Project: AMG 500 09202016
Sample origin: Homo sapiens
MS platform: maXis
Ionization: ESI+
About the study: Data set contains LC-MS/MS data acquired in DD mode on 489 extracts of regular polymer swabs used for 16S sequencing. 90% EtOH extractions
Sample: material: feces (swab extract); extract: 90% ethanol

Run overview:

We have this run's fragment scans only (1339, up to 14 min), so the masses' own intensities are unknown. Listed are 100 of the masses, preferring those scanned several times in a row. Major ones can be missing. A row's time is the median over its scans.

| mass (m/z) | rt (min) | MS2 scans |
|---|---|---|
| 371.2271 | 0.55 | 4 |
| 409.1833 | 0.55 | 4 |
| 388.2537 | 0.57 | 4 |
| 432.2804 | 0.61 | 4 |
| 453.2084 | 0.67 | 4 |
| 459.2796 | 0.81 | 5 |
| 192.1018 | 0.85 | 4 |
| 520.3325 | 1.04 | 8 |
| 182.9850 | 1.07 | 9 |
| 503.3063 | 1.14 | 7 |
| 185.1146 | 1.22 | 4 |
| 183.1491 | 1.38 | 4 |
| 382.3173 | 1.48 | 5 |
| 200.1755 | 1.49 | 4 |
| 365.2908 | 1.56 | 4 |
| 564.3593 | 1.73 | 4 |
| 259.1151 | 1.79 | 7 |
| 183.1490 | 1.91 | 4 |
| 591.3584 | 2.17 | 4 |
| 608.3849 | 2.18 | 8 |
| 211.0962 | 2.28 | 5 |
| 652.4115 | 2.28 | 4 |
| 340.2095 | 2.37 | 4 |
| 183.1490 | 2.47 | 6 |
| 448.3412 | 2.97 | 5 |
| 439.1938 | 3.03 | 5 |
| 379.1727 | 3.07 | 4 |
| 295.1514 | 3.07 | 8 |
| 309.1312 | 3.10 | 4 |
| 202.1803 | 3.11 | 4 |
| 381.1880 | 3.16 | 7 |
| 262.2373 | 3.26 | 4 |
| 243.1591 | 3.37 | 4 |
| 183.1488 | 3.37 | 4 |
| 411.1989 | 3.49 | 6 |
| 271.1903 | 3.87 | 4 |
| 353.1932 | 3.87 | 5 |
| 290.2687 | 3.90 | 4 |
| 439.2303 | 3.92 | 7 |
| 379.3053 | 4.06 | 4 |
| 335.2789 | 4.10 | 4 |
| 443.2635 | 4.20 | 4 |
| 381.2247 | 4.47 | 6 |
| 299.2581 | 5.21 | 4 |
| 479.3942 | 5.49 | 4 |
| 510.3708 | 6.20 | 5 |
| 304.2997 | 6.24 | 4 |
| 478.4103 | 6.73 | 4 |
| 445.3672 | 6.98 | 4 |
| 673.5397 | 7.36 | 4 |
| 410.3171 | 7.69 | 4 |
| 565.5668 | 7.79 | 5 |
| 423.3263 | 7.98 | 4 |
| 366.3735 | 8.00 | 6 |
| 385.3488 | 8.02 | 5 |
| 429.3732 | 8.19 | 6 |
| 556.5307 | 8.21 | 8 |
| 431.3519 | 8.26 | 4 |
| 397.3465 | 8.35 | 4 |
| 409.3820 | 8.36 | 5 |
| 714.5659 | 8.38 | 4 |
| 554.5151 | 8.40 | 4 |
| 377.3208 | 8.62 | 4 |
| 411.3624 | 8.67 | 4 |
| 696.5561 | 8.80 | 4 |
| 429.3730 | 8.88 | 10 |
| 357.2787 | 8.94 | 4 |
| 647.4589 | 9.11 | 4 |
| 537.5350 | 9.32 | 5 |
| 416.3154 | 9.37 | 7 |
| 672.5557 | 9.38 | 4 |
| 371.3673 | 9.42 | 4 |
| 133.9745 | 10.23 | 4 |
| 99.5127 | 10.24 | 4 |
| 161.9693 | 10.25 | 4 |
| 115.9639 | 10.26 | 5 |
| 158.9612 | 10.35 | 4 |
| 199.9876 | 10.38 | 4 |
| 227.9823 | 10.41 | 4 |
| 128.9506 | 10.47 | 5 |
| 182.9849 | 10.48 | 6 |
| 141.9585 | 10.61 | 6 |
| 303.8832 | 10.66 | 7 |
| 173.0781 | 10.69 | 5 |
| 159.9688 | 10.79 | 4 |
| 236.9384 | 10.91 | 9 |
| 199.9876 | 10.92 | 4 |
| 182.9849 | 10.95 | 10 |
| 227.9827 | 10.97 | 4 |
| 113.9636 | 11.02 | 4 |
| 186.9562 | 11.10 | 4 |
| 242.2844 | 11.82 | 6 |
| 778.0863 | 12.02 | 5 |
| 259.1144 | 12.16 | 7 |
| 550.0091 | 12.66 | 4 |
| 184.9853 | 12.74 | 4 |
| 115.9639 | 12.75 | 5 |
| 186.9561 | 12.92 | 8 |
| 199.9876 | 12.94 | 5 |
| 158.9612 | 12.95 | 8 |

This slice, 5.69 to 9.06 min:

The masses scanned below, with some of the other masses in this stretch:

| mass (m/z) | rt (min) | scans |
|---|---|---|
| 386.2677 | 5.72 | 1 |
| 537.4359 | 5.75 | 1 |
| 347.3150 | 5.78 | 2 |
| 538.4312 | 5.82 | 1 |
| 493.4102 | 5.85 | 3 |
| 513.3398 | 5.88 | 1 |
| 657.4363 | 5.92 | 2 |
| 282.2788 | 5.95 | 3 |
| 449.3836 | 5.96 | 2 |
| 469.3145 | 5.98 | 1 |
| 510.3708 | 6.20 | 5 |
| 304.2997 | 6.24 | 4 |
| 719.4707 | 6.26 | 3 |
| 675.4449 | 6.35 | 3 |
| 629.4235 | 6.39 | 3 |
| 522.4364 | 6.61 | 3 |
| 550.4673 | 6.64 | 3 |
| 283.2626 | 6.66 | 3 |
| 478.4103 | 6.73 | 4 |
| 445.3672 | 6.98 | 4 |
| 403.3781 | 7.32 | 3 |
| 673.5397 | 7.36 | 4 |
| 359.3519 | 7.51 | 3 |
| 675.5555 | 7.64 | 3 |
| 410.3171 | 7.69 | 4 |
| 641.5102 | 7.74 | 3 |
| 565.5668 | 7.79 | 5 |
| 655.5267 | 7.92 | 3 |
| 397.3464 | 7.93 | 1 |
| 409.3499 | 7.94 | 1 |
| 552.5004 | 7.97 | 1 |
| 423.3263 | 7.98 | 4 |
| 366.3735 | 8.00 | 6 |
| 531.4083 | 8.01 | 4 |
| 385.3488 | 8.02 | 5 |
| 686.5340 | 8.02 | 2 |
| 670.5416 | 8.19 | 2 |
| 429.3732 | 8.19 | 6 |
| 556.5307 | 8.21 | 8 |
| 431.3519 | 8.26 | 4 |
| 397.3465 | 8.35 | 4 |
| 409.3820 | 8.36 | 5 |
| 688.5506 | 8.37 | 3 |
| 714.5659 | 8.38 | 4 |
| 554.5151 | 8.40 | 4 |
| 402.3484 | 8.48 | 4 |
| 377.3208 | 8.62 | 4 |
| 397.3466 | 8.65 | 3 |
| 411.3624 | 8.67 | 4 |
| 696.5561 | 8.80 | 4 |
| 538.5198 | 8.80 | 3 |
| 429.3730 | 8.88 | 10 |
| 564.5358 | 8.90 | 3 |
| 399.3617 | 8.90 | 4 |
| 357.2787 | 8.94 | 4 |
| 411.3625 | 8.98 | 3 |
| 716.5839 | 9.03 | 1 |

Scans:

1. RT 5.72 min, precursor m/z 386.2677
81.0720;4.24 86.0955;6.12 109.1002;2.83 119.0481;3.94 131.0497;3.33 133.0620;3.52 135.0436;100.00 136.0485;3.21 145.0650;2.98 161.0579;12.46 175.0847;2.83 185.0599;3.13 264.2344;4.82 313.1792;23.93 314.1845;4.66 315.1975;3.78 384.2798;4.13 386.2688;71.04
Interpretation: Composition C24H36NO3+; not identified further. Likely class: Benzodioxoles.
Peak assignments:
86.0955 = C5H12N+
135.0436 = C8H7O2+
313.1792 = C20H25O3+ (loss of C4H11N)
386.2688 = precursor

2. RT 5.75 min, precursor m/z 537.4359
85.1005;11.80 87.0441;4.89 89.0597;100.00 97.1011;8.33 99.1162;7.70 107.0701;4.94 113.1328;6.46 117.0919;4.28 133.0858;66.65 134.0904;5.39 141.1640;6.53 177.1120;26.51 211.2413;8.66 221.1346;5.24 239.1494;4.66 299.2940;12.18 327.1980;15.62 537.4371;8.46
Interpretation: Ion C29H61O8+, likely [M+H]+ of C29H60O8; structure open.
Peak assignments:
85.1005 = C6H13+
87.0441 = C4H7O2+
97.1011 = C7H13+
99.1162 = C7H15+
107.0701 = C4H11O3+
113.1328 = C8H17+
141.1640 = C10H21+
211.2413 = C15H31+
239.1494 = C10H23O6+
299.2940 = C19H39O2+
537.4371 = precursor
Candidates for C29H60O8 [M+H]+, with the chance of each:
CCCCCCCCCCCCCCCOCCOCCOCCOCCOCCOCCOCCO 0.37
CC(C)CCCC(C)CCCC(C)CCOCCOCCOCCOCCOCCOCCOCCO 0.03
not listed 0.60

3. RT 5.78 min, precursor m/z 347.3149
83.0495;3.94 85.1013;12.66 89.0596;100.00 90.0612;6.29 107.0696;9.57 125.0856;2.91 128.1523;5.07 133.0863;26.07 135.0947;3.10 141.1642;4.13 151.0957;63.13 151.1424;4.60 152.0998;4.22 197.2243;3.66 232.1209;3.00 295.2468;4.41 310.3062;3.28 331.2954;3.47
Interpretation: [M+H]+ of C20H42O4; probably 2-[2-(2-tetradecoxyethoxy)ethoxy]ethanol, CCCCCCCCCCCCCCOCCOCCOCCO or a near isomer.
Peak assignments:
85.1013 = C6H13+
107.0696 = C4H11O3+
141.1642 = C10H21+
151.0957 = C6H15O4+

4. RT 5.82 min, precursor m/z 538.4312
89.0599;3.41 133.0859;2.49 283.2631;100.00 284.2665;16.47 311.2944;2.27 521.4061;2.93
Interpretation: [M+NH4]+ of C28H56O8; probably CCCCCCCCCCCCCCCC(=O)OCCOCCOCCOCCOCCOCCO or a near isomer.
Peak assignments:
283.2631 = C18H35O2+

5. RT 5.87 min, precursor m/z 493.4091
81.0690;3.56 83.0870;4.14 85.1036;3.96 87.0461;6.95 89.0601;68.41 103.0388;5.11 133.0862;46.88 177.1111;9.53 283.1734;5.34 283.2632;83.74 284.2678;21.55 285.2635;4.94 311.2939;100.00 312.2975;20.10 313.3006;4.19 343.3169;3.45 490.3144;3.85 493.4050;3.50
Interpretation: Composition C27H57O7+; not identified further. This scan alone may not settle the call. Some main peaks are unassigned, so the spectrum may be mixed.

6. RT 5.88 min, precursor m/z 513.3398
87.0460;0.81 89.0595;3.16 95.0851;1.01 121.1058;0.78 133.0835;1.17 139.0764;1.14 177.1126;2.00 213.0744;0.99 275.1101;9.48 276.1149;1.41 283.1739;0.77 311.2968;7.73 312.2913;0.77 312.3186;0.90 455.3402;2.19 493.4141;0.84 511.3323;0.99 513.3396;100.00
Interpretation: [M+Na]+ of C26H50O8; probably CCCCCCCCCCCCCCCC(=O)OCCOCCOCCOCCOCC(=O)O or a near isomer. This scan alone may not settle the call.
Peak assignments:
89.0595 = C4H9O2+
95.0851 = C7H11+
177.1126 = C8H17O4+
213.0744 = C10H13O5+
275.1101 = C10H20NaO7+
283.1739 = C12H27O7+

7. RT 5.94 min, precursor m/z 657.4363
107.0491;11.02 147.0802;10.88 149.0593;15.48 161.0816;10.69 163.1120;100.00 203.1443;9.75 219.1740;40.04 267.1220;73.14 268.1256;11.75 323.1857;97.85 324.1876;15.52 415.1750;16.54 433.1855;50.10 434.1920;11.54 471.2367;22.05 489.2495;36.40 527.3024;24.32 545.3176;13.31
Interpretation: [M+H]+ of C39H60O8; best candidate, uncertain: CC(C)(C)c1cc(CCC(=O)OCC(CO)(CO)COC(=O)CCc2cc(C(C)(C)C)c(O)c(C(C)(C)C)c2)cc(C(C)(C)C)c1O.
Peak assignments:
107.0491 = C7H7O+
147.0802 = C10H11O+
149.0593 = C9H9O2+
163.1120 = C11H15O+
219.1740 = C15H23O+
267.1220 = C14H19O5+
323.1857 = C18H27O5+
415.1750 = C23H27O7+
433.1855 = C23H29O8+
434.1920 = C23H30O8+•
471.2367 = C27H35O7+
Candidates for C39H60O8 [M+H]+, with the chance of each:
CC(C)(C)c1cc(CCC(=O)OCC(CO)(CO)COC(=O)CCc2cc(C(C)(C)C)c(O)c(C(C)(C)C)c2)cc(C(C)(C)C)c1O 0.62
CC(C)(C)c1cc(CCC(=O)OCC(C)(COC(=O)CCc2cc(C(C)(C)C)c(O)c(C(C)(C)C)c2)C(O)O)cc(C(C)(C)C)c1O 0.07
not listed 0.31

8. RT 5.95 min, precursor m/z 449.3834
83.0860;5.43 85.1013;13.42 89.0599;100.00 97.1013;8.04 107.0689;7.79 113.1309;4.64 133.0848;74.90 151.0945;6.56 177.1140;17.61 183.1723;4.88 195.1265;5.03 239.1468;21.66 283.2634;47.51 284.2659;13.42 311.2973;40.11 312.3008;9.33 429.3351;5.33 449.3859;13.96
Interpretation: Ion C25H53O6+, likely [M+H]+ of C25H52O6; structure open. This scan alone may not settle the call.
Peak assignments:
83.0860 = C6H11+
85.1013 = C6H13+
97.1013 = C7H13+
449.3859 = precursor
Candidates for C25H52O6 [M+H]+, with the chance of each:
CCCCCCCCCCCCCCCOCCOCCOCCOCCOCCO 0.28
CCCCCCCCOCCOCCOCCOCCOCCOCCCCCCC 0.06
CCCCCCCCCCOCCOCCOCCOCCOCCOCCCCC 0.04
not listed 0.62

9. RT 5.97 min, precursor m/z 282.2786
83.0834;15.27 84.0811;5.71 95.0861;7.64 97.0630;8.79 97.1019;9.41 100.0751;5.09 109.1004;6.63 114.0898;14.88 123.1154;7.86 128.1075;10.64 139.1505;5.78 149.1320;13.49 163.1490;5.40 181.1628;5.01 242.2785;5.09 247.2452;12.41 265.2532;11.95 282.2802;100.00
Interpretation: Fragments with one fitting formula: 100.0751 C5H10NO+, 84.0811 C5H10N+. Often a marker: 84.0811 (lysine or pipecolate immonium); isomers are possible.

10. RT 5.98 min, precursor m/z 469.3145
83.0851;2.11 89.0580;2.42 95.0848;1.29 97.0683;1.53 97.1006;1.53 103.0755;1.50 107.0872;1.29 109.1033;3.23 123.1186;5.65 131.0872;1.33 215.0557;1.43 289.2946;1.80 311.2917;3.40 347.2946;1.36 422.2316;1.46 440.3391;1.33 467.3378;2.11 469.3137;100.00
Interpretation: Ion formula probably C24H46NaO7+. Another ion of the same compound would help confirm this.

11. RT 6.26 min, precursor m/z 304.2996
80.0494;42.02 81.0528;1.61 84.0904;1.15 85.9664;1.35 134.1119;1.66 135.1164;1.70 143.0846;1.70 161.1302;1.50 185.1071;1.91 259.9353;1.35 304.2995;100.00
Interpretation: Composition C21H38N+; not identified further. Likely class: Pyridines and derivatives.
Peak assignments:
80.0494 = C5H6N+
135.1164 = C10H15+
304.2995 = precursor

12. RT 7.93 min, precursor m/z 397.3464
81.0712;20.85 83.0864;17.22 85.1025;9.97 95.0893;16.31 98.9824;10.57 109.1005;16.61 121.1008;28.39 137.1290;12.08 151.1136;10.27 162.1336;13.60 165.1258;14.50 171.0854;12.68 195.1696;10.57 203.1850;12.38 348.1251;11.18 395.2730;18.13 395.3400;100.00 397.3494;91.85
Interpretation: Fragments with one fitting formula: 121.1008 C9H13+, 109.1005 C8H13+.

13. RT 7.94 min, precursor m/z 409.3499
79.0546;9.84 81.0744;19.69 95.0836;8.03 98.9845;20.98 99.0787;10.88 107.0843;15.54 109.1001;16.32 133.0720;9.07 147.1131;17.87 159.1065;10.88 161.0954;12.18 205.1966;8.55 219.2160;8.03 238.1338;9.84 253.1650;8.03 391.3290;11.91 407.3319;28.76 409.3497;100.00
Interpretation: Fragments with one fitting formula: 79.0546 C6H7+.

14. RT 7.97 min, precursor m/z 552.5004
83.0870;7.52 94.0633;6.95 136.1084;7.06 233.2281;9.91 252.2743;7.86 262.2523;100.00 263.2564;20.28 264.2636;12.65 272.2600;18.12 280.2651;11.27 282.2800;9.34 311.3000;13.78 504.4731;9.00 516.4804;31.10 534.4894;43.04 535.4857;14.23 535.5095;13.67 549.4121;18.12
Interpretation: Mass differences fit H2O to 534.4894.

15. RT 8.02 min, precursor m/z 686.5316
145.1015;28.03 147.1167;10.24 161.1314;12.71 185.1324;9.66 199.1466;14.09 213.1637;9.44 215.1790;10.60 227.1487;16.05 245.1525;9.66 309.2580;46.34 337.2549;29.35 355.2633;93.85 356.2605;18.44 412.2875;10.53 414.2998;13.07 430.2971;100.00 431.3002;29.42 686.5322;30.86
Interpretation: Ion C42H72NO6+, likely [M+H]+ of C42H71NO6; structure open.

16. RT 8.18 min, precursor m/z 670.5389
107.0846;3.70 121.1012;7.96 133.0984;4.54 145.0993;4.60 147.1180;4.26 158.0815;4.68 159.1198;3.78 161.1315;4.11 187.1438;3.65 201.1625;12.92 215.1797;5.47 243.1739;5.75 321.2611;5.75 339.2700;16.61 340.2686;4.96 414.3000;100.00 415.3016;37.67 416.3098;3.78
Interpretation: Tentatively CCCCCCCCCCCCCCCC(=O)OC1CCC2(C)C(CCC3C2CC(O)C2(C)C(C(C)CCC(=O)NCC(=O)O)CCC32)C1 or a related isomer (C42H73NO6, [M+H-H2O]+).
Peak assignments:
121.1012 = C9H13+
158.0815 = C7H12NO3+
161.1315 = C12H17+
201.1625 = C15H21+
215.1797 = C16H23+
243.1739 = C17H23O+
414.3000 = C26H40NO3+

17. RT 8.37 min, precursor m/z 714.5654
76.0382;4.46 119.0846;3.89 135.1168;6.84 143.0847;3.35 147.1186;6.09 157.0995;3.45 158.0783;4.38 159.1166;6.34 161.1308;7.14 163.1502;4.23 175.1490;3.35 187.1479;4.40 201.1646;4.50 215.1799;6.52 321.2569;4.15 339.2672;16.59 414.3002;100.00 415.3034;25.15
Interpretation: Ion C44H76NO6+, likely [M+H]+ of C44H75NO6; structure open.
Peak assignments:
76.0382 = C2H6NO2+
135.1168 = C10H15+
159.1166 = C12H15+
187.1479 = C14H19+
215.1799 = C16H23+
321.2569 = C24H33+
339.2672 = C24H35O+
414.3002 = C26H40NO3+
Candidates for C44H75NO6 [M+H]+, with the chance of each:
CCCCCCCCC=CCCCCCCCC(=O)OC1CCC2(C)C(CCC3C2CC(O)C2(C)C(C(C)CCC(=O)NCC(=O)O)CCC32)C1 (in silico) 0.10
CCCCCCCCC=CCCCCCCCC(=O)OC1CC2C(CCC3CC(O)CCC32C)C2CCC(C(C)CCC(=O)NCC(=O)O)C12C (in silico) 0.03
not listed 0.87

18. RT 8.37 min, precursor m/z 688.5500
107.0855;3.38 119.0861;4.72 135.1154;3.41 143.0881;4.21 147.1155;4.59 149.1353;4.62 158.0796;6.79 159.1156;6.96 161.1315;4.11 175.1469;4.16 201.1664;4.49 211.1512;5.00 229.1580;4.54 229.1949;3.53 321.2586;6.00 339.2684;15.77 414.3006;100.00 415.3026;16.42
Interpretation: Ion C42H74NO6+, likely [M+H]+ of C42H73NO6; structure open.
Peak assignments:
119.0861 = C9H11+
159.1156 = C12H15+
161.1315 = C12H17+
175.1469 = C13H19+
229.1580 = C16H21O+
339.2684 = C24H35O+
414.3006 = C26H40NO3+
Candidates for C42H73NO6 [M+H]+, with the chance of each:
CCCCCCCCCCCCCCCC(=O)OC1CCC2(C)C(CCC3C2CC(O)C2(C)C(C(C)CCC(=O)NCC(=O)O)CCC32)C1 0.45
not listed 0.55

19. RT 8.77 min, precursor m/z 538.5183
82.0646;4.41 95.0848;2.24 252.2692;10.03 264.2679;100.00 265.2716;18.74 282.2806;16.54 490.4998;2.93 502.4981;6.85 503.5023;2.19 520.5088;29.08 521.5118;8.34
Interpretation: Lipid Cer 18:1;O2/16:0 (C34H67NO3, [M+H]+), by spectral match. Double-bond positions are not determined.
Peak assignments:
264.2679 = C18H34N+
502.4981 = C34H64NO+ (loss of 2 H2O)
520.5088 = C34H66NO2+ (loss of H2O)

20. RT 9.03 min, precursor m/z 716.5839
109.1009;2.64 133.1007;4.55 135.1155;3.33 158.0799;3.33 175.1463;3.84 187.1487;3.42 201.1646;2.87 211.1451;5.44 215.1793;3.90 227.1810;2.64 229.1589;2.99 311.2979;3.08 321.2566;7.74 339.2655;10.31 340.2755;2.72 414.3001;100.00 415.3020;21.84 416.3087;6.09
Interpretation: Ion C44H78NO6+, likely [M+H]+ of C44H77NO6; structure open.
Peak assignments:
133.1007 = C10H13+
321.2566 = C24H33+
414.3001 = C26H40NO3+
Candidates for C44H77NO6 [M+H]+, with the chance of each:
CCCCCCCCCCCCCCCCCC(=O)OC1CCC2(C)C(CCC3C2CC(O)C2(C)C(C(C)CCC(=O)NCC(=O)O)CCC32)C1 0.48
not listed 0.52

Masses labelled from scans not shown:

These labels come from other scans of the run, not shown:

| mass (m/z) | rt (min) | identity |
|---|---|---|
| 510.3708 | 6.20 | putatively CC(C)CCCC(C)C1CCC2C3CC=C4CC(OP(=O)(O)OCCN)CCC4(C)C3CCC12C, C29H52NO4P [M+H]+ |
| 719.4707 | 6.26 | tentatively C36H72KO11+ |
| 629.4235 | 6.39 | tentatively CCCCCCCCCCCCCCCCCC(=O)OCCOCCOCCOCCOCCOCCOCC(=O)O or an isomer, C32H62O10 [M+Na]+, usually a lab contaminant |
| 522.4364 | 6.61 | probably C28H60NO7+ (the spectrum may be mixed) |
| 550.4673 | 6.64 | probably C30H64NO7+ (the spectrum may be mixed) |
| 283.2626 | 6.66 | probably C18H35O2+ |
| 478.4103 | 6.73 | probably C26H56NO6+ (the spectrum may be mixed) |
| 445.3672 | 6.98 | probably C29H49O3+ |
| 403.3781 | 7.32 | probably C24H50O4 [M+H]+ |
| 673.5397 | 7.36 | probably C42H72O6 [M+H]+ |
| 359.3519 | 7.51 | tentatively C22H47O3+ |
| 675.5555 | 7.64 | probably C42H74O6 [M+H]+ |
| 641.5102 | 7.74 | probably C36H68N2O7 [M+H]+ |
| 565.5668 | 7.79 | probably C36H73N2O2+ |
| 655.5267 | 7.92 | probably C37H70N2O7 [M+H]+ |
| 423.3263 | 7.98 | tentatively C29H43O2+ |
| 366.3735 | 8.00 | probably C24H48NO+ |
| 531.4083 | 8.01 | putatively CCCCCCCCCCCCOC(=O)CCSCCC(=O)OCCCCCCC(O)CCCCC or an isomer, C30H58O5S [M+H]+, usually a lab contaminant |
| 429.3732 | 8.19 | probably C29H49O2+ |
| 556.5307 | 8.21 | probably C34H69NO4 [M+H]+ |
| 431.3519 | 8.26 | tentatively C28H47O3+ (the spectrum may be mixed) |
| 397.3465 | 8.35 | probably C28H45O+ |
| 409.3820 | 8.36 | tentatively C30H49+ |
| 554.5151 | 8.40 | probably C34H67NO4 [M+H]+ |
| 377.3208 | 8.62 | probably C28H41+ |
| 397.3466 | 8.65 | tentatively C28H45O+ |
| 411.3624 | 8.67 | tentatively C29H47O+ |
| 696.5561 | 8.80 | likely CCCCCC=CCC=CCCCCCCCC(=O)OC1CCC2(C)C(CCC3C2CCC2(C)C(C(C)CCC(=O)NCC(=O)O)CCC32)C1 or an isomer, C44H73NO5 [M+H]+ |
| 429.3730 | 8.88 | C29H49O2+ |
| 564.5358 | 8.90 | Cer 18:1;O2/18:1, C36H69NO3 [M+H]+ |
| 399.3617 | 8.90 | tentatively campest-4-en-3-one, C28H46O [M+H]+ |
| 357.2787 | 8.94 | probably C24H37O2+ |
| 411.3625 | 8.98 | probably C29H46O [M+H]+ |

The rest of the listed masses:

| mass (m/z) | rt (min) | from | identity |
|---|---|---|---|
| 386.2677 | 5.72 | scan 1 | C24H36NO3+ |
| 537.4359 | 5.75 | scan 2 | probably C29H60O8 [M+H]+, in a PEG-type series, so probably a contaminant |
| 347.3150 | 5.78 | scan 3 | likely 2-[2-(2-tetradecoxyethoxy)ethoxy]ethanol or an isomer, C20H42O4 [M+H]+, usually a lab contaminant |
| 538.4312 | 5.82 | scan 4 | likely CCCCCCCCCCCCCCCC(=O)OCCOCCOCCOCCOCCOCCO or an isomer, C28H56O8 [M+NH4]+, usually a lab contaminant |
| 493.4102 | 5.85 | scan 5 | probably C27H57O7+ (the spectrum may be mixed), in a PEG-type series, so probably a contaminant |
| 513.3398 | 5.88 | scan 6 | likely CCCCCCCCCCCCCCCC(=O)OCCOCCOCCOCCOCC(=O)O or an isomer, C26H50O8 [M+Na]+, usually a lab contaminant |
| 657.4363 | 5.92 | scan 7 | tentatively CC(C)(C)c1cc(CCC(=O)OCC(CO)(CO)COC(=O)CCc2cc(C(C)(C)C)c(O)c(C(C)(C)C)c2)cc(C(C)(C)C)c1O, C39H60O8 [M+H]+, usually a lab contaminant |
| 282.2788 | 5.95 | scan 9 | not assigned |
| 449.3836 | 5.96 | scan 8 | probably C25H52O6 [M+H]+, in a PEG-type series, so probably a contaminant |
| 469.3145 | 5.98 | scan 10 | tentatively C24H46NaO7+ |
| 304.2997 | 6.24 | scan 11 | C21H38N+ |
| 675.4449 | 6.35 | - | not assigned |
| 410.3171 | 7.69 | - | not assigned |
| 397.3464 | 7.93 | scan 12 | not assigned |
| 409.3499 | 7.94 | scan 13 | not assigned |
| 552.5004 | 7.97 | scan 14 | not assigned |
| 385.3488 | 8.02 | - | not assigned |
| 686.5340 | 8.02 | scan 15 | probably C42H71NO6 [M+H]+ |
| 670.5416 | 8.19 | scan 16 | tentatively CCCCCCCCCCCCCCCC(=O)OC1CCC2(C)C(CCC3C2CC(O)C2(C)C(C(C)CCC(=O)NCC(=O)O)CCC32)C1 or an isomer, C42H73NO6 [M+H-H2O]+ |
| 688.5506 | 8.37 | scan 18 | probably C42H73NO6 [M+H]+ |
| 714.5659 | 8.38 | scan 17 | probably C44H75NO6 [M+H]+ |
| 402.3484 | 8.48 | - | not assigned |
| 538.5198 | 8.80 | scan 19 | putatively Cer 18:1;O2/16:0, C34H67NO3 [M+H]+ |
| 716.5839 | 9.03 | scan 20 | probably C44H77NO6 [M+H]+ |